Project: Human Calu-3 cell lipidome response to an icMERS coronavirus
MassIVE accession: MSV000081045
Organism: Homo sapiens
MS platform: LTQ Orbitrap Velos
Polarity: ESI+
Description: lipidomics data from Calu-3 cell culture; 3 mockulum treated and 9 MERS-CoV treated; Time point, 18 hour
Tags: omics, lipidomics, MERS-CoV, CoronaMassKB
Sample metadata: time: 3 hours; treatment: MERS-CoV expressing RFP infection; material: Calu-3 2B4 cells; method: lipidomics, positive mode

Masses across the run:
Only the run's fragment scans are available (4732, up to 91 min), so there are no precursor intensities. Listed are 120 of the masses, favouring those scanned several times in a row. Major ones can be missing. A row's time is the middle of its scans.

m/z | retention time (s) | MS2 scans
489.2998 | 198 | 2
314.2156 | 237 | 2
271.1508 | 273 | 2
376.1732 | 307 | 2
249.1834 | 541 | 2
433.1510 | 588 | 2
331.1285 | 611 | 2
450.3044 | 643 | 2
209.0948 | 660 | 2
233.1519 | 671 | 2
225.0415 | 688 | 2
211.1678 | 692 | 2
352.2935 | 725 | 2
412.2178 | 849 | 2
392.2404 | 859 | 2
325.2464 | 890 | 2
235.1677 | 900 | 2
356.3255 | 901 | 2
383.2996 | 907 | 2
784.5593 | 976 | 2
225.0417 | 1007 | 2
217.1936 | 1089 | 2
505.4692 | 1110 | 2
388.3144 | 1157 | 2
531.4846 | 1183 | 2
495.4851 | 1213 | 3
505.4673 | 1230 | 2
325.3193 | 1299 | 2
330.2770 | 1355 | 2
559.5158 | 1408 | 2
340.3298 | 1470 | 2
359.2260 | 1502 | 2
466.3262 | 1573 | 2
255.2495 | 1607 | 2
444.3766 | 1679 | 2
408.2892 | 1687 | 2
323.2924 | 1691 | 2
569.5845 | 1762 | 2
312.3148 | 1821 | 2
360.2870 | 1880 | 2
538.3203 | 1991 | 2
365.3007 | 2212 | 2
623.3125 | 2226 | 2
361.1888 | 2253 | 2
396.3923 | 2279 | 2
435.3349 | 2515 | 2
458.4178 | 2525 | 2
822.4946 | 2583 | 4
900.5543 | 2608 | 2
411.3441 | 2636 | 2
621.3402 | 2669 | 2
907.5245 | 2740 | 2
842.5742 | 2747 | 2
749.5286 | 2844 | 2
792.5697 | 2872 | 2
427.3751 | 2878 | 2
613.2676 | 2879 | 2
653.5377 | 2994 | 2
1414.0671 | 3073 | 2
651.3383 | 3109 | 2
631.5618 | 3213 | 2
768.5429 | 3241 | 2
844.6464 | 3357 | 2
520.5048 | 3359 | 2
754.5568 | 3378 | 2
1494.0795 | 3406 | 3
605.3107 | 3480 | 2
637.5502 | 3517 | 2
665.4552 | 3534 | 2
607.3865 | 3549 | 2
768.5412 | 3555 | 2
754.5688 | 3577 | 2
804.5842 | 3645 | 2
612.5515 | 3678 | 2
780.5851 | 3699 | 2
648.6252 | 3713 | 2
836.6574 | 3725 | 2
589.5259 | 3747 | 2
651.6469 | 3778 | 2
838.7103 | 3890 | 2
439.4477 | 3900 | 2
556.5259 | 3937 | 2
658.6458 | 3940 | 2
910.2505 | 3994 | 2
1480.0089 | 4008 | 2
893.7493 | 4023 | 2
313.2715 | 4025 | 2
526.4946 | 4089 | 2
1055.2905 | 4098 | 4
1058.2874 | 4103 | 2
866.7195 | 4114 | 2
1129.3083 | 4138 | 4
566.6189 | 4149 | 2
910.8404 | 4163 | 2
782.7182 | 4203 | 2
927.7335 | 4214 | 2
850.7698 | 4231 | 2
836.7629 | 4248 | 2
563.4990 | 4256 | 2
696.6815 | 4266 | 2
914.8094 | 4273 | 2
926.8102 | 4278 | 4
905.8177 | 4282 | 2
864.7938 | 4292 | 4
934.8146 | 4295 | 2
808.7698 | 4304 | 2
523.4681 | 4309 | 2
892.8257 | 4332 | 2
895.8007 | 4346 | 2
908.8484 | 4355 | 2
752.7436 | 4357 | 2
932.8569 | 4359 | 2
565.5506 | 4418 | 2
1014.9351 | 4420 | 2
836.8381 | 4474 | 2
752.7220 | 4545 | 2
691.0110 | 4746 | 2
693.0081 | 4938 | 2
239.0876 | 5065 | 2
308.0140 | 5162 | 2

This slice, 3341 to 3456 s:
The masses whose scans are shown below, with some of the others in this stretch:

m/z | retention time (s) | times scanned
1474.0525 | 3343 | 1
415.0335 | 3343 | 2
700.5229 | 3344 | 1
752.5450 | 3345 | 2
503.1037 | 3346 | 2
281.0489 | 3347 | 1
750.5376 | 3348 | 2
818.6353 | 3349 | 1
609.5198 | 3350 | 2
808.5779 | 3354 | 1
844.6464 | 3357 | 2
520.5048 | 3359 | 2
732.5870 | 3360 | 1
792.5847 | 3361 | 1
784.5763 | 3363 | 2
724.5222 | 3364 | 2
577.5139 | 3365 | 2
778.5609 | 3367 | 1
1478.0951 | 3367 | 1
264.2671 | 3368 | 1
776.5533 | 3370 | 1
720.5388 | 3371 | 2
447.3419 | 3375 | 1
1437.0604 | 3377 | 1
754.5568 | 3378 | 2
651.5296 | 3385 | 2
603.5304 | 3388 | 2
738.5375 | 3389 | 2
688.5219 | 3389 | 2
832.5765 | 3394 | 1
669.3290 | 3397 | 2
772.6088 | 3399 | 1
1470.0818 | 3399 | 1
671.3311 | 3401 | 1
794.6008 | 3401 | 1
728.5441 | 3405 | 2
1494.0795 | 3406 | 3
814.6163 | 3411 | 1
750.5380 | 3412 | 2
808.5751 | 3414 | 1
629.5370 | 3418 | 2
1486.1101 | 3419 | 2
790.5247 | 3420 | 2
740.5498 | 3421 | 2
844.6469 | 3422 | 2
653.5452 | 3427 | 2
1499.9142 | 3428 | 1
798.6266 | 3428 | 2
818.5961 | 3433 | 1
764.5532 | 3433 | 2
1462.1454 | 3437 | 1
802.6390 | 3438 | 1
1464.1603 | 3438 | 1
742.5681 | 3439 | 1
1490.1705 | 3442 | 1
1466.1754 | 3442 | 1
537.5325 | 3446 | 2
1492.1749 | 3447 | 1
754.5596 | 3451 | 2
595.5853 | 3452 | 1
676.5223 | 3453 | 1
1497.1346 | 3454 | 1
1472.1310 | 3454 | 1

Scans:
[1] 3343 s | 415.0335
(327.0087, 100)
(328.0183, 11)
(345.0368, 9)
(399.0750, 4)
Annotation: Reads as inorganic or metal-containing ion. This scan alone may not settle the call. Estimated probability 0.78.

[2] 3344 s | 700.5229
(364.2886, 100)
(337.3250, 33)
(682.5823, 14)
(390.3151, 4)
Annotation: The ion is C39H75NO7P+. Estimated probability 0.97. Class: Glycerophospholipids. This scan alone may not settle the call.

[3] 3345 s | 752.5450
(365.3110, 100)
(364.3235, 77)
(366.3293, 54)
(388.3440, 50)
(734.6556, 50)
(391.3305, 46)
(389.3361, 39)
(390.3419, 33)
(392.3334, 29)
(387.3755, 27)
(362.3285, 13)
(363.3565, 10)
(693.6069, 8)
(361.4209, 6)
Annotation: Tentative composition C43H77NO7P+. The selected precursor is its M+2 isotope peak.

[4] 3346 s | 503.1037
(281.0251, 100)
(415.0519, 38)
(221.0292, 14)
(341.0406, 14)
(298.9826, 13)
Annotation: Reads as siloxane background ion. This scan alone may not settle the call. Estimated probability 0.93.

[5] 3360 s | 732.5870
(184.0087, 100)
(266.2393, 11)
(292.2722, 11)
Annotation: Tentative composition C41H83NO7P+. This scan alone may not settle the call.

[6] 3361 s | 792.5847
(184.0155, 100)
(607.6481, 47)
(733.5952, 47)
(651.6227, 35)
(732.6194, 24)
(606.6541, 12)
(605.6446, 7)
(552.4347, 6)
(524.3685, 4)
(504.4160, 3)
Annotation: Tentative composition C46H83NO7P+. This scan alone may not settle the call.

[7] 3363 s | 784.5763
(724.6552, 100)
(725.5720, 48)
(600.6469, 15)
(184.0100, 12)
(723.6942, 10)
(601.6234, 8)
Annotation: Tentative composition C44H83NO8P+. This scan alone may not settle the call. Some main peaks are unassigned, so the spectrum may be mixed.

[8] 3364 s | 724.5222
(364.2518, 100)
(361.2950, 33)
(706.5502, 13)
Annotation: Tentative composition C41H75NO7P+. Estimated probability 0.79.

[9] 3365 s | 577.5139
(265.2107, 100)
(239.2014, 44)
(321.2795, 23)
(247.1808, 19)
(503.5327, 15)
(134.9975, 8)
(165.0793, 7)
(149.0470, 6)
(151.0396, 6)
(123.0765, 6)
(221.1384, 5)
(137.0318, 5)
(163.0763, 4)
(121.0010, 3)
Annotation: Tentative composition C37H69O4+. This scan alone may not settle the call.

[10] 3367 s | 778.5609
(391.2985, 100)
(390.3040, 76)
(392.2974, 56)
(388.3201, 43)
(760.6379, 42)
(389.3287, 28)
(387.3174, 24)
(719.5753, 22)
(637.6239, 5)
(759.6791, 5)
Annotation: Tentative composition C45H79NO7P+. The selected precursor is its M+2 isotope peak. Estimated probability 0.75.

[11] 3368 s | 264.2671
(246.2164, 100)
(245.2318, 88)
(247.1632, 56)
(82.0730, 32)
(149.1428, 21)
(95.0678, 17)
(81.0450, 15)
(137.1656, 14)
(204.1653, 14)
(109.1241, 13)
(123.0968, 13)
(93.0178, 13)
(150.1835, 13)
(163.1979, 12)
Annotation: Formula: undetermined. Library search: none.

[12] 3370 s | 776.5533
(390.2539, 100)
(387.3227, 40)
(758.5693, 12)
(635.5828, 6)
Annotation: Tentative composition C45H79NO7P+. Estimated probability 0.70.

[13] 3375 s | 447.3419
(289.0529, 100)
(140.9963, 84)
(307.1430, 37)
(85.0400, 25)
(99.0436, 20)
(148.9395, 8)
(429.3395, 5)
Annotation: By mass alone: 99.0436 C5H7O2+, 85.0400 C3H5N2O+. Formula: undetermined. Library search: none.

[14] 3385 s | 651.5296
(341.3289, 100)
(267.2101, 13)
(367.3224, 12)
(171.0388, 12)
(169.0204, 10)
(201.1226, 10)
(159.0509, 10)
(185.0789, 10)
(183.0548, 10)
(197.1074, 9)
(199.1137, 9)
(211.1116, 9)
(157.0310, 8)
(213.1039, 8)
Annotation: The ion is C43H71O4+. This scan alone may not settle the call. Some main peaks are unassigned, so the spectrum may be mixed.

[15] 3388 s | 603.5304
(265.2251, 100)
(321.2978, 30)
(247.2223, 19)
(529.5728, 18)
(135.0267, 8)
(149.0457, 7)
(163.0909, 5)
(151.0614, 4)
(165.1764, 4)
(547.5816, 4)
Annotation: The ion is C39H71O4+. This scan alone may not settle the call. Some main peaks are unassigned, so the spectrum may be mixed.

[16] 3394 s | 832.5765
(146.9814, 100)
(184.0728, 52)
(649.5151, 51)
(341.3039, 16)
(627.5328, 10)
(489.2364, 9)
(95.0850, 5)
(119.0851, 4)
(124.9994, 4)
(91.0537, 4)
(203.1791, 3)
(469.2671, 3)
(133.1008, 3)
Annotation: C46H84NNaO8P+; most likely C46H84NO8P as [M+Na]+. No structure assigned. Estimated probability 0.73. Class: Glycerophospholipids.
Assigned peaks:
  95.0850 C7H11+
  119.0851 C9H11+
  146.9814 C2H5NaO4P+
  341.3039 C21H41O3+
  489.2364 C25H39NaO6P+

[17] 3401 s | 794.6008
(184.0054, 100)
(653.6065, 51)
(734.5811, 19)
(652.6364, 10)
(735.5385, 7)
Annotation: Tentative composition C46H85NO7P+. This scan alone may not settle the call.

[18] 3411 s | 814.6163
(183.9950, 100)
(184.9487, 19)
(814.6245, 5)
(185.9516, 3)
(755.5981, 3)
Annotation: A weak lead: PC 38:3, C46H86NO8P, [M+H]+. The selected precursor is its M+2 isotope peak. Estimated probability 0.55.

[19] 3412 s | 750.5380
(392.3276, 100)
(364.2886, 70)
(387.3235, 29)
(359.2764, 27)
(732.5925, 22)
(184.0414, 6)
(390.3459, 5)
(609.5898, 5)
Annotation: Tentative composition C43H77NO7P+. Estimated probability 0.74.
Assigned peaks:
  387.3235 C26H43O2+
  392.3276 C21H47NO3P+

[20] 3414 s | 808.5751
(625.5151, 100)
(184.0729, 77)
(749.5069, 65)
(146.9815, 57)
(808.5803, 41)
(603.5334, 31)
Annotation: Tentative composition C44H84NNaO8P+. Estimated probability 0.77. Class: Glycerophospholipids.
Assigned peaks:
  146.9815 C2H5NaO4P+
  603.5334 C39H71O4+
  749.5069 C41H75NaO8P+
  808.5803 C44H84NNaO8P+ (precursor)

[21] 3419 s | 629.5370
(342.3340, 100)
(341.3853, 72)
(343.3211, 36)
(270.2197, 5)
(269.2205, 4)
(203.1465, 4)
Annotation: Tentative composition C41H71O4+. The selected precursor is its M+2 isotope peak.

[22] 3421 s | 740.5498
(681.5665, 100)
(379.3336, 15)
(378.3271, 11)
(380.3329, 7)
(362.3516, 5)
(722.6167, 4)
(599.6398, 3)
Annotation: The ion is C40H80NNaO7P+. This scan alone may not settle the call.

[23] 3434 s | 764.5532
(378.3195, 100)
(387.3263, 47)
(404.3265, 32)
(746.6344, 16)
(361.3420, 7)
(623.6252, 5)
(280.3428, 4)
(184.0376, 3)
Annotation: The ion is C44H79NO7P+. This scan alone may not settle the call.

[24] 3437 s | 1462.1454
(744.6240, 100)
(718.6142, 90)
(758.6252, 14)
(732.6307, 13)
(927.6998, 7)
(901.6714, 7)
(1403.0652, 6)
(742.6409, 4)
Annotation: The ion is C80H164N2NaO14P2+. Another ion of the same compound would help confirm this. Some main peaks are unassigned, so the spectrum may be mixed.

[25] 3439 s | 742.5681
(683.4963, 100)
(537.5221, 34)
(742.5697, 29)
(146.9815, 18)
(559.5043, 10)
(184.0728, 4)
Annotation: C40H82NNaO7P+; most likely C40H82NO7P as [M+Na]+. No structure assigned. Estimated probability 0.95. Class: Glycerophospholipids.
Assigned peaks:
  146.9815 C2H5NaO4P+
  537.5221 C35H69O3+
  559.5043 C35H68NaO3+
  683.4963 C37H73NaO7P+
  742.5697 C40H82NNaO7P+ (precursor)

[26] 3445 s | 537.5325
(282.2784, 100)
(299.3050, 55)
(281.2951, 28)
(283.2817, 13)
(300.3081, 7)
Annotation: Tentatively N-[2-(hexadecanoylamino)ethyl]hexadecanamide, CCCCCCCCCCCCCCCC(=O)NCCNC(=O)CCCCCCCCCCCCCCC or a related isomer (C34H68N2O2, [M+H]+). Estimated probability 0.68. Class: Fatty Acyls.
Assigned peaks:
  281.2951 C18H37N2+
  282.2784 C18H36NO+
  299.3050 C18H39N2O+

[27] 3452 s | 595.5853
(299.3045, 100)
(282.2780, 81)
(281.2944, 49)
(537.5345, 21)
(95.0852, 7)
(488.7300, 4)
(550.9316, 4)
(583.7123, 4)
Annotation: By mass alone: 95.0852 C7H11+. Candidate ion formulas, none certain: C36H75N4O2+, score 0.35. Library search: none.

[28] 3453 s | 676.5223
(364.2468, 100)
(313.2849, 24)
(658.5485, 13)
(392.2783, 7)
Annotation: A weak lead: PE O-32:1, C37H74NO7P, [M+H]+. This scan alone may not settle the call. Estimated probability 0.67.
Assigned peaks:
  364.2468 C21H34NO4+

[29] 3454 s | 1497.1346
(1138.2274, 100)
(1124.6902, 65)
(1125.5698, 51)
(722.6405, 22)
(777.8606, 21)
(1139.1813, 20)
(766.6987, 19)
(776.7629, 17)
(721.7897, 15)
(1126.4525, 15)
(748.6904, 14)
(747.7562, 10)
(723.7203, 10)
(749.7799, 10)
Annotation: Tentative composition C82H164NO17P2+. This scan alone may not settle the call. Some main peaks are unassigned, so the spectrum may be mixed.

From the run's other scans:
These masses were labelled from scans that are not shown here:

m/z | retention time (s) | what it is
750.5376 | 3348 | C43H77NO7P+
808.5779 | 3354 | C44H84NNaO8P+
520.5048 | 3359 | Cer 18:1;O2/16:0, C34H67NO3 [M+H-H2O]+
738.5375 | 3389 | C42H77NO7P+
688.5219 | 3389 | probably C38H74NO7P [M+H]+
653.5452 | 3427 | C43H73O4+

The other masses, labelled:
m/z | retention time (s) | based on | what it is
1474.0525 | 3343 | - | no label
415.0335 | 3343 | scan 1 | probably an inorganic or metal-containing ion
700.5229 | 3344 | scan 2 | probably C39H75NO7P+
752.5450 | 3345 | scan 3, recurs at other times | perhaps an isotope peak of C43H77NO7P+ (perhaps background, or a peak's tail)
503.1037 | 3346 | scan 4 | probably a siloxane background ion
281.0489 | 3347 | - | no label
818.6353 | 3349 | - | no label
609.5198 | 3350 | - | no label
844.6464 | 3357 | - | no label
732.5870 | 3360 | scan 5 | tentatively C41H83NO7P+
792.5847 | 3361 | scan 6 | tentatively C46H83NO7P+
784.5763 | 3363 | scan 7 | tentatively C44H83NO8P+ (the spectrum may be mixed)
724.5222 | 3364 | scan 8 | tentatively C41H75NO7P+
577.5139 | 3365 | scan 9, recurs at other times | tentatively C37H69O4+ (perhaps background, or a peak's tail)
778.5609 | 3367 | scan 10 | perhaps an isotope peak of C45H79NO7P+
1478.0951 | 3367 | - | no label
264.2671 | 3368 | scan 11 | no label
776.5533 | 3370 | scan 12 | tentatively C45H79NO7P+
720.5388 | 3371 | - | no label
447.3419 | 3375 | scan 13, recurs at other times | no label (perhaps background, or a peak's tail)
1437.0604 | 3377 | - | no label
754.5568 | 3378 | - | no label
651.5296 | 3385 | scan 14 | probably C43H71O4+ (the spectrum may be mixed)
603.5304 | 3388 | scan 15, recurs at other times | probably C39H71O4+ (the spectrum may be mixed) (perhaps background, or a peak's tail)
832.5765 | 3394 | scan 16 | probably C46H84NO8P [M+Na]+
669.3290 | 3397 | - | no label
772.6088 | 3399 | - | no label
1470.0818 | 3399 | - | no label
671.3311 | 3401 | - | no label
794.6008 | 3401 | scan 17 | tentatively C46H85NO7P+
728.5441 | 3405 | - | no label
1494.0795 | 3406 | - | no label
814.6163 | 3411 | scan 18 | perhaps an isotope peak of C46H87NO8P+
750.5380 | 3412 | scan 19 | tentatively C43H77NO7P+
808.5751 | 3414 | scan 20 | tentatively C44H84NNaO8P+
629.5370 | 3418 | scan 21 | perhaps an isotope peak of C41H71O4+
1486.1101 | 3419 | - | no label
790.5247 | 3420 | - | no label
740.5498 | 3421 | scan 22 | probably C40H80NNaO7P+
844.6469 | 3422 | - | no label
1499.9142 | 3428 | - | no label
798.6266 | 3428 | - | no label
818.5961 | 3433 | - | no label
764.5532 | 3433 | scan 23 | probably C44H79NO7P+
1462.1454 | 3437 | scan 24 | probably C80H164N2NaO14P2+ (the spectrum may be mixed)
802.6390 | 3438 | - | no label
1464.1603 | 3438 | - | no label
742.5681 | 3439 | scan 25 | probably C40H82NO7P [M+Na]+
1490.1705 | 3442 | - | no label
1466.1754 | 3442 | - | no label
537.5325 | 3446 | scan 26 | tentatively N-[2-(hexadecanoylamino)ethyl]hexadecanamide or an isomer, C34H68N2O2 [M+H]+, usually a lab contaminant
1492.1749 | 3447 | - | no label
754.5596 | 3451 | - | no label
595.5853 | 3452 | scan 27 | no label
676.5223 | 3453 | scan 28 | tentatively PE O-32:1, C37H74NO7P [M+H]+
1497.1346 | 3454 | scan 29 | tentatively C82H164NO17P2+ (the spectrum may be mixed)
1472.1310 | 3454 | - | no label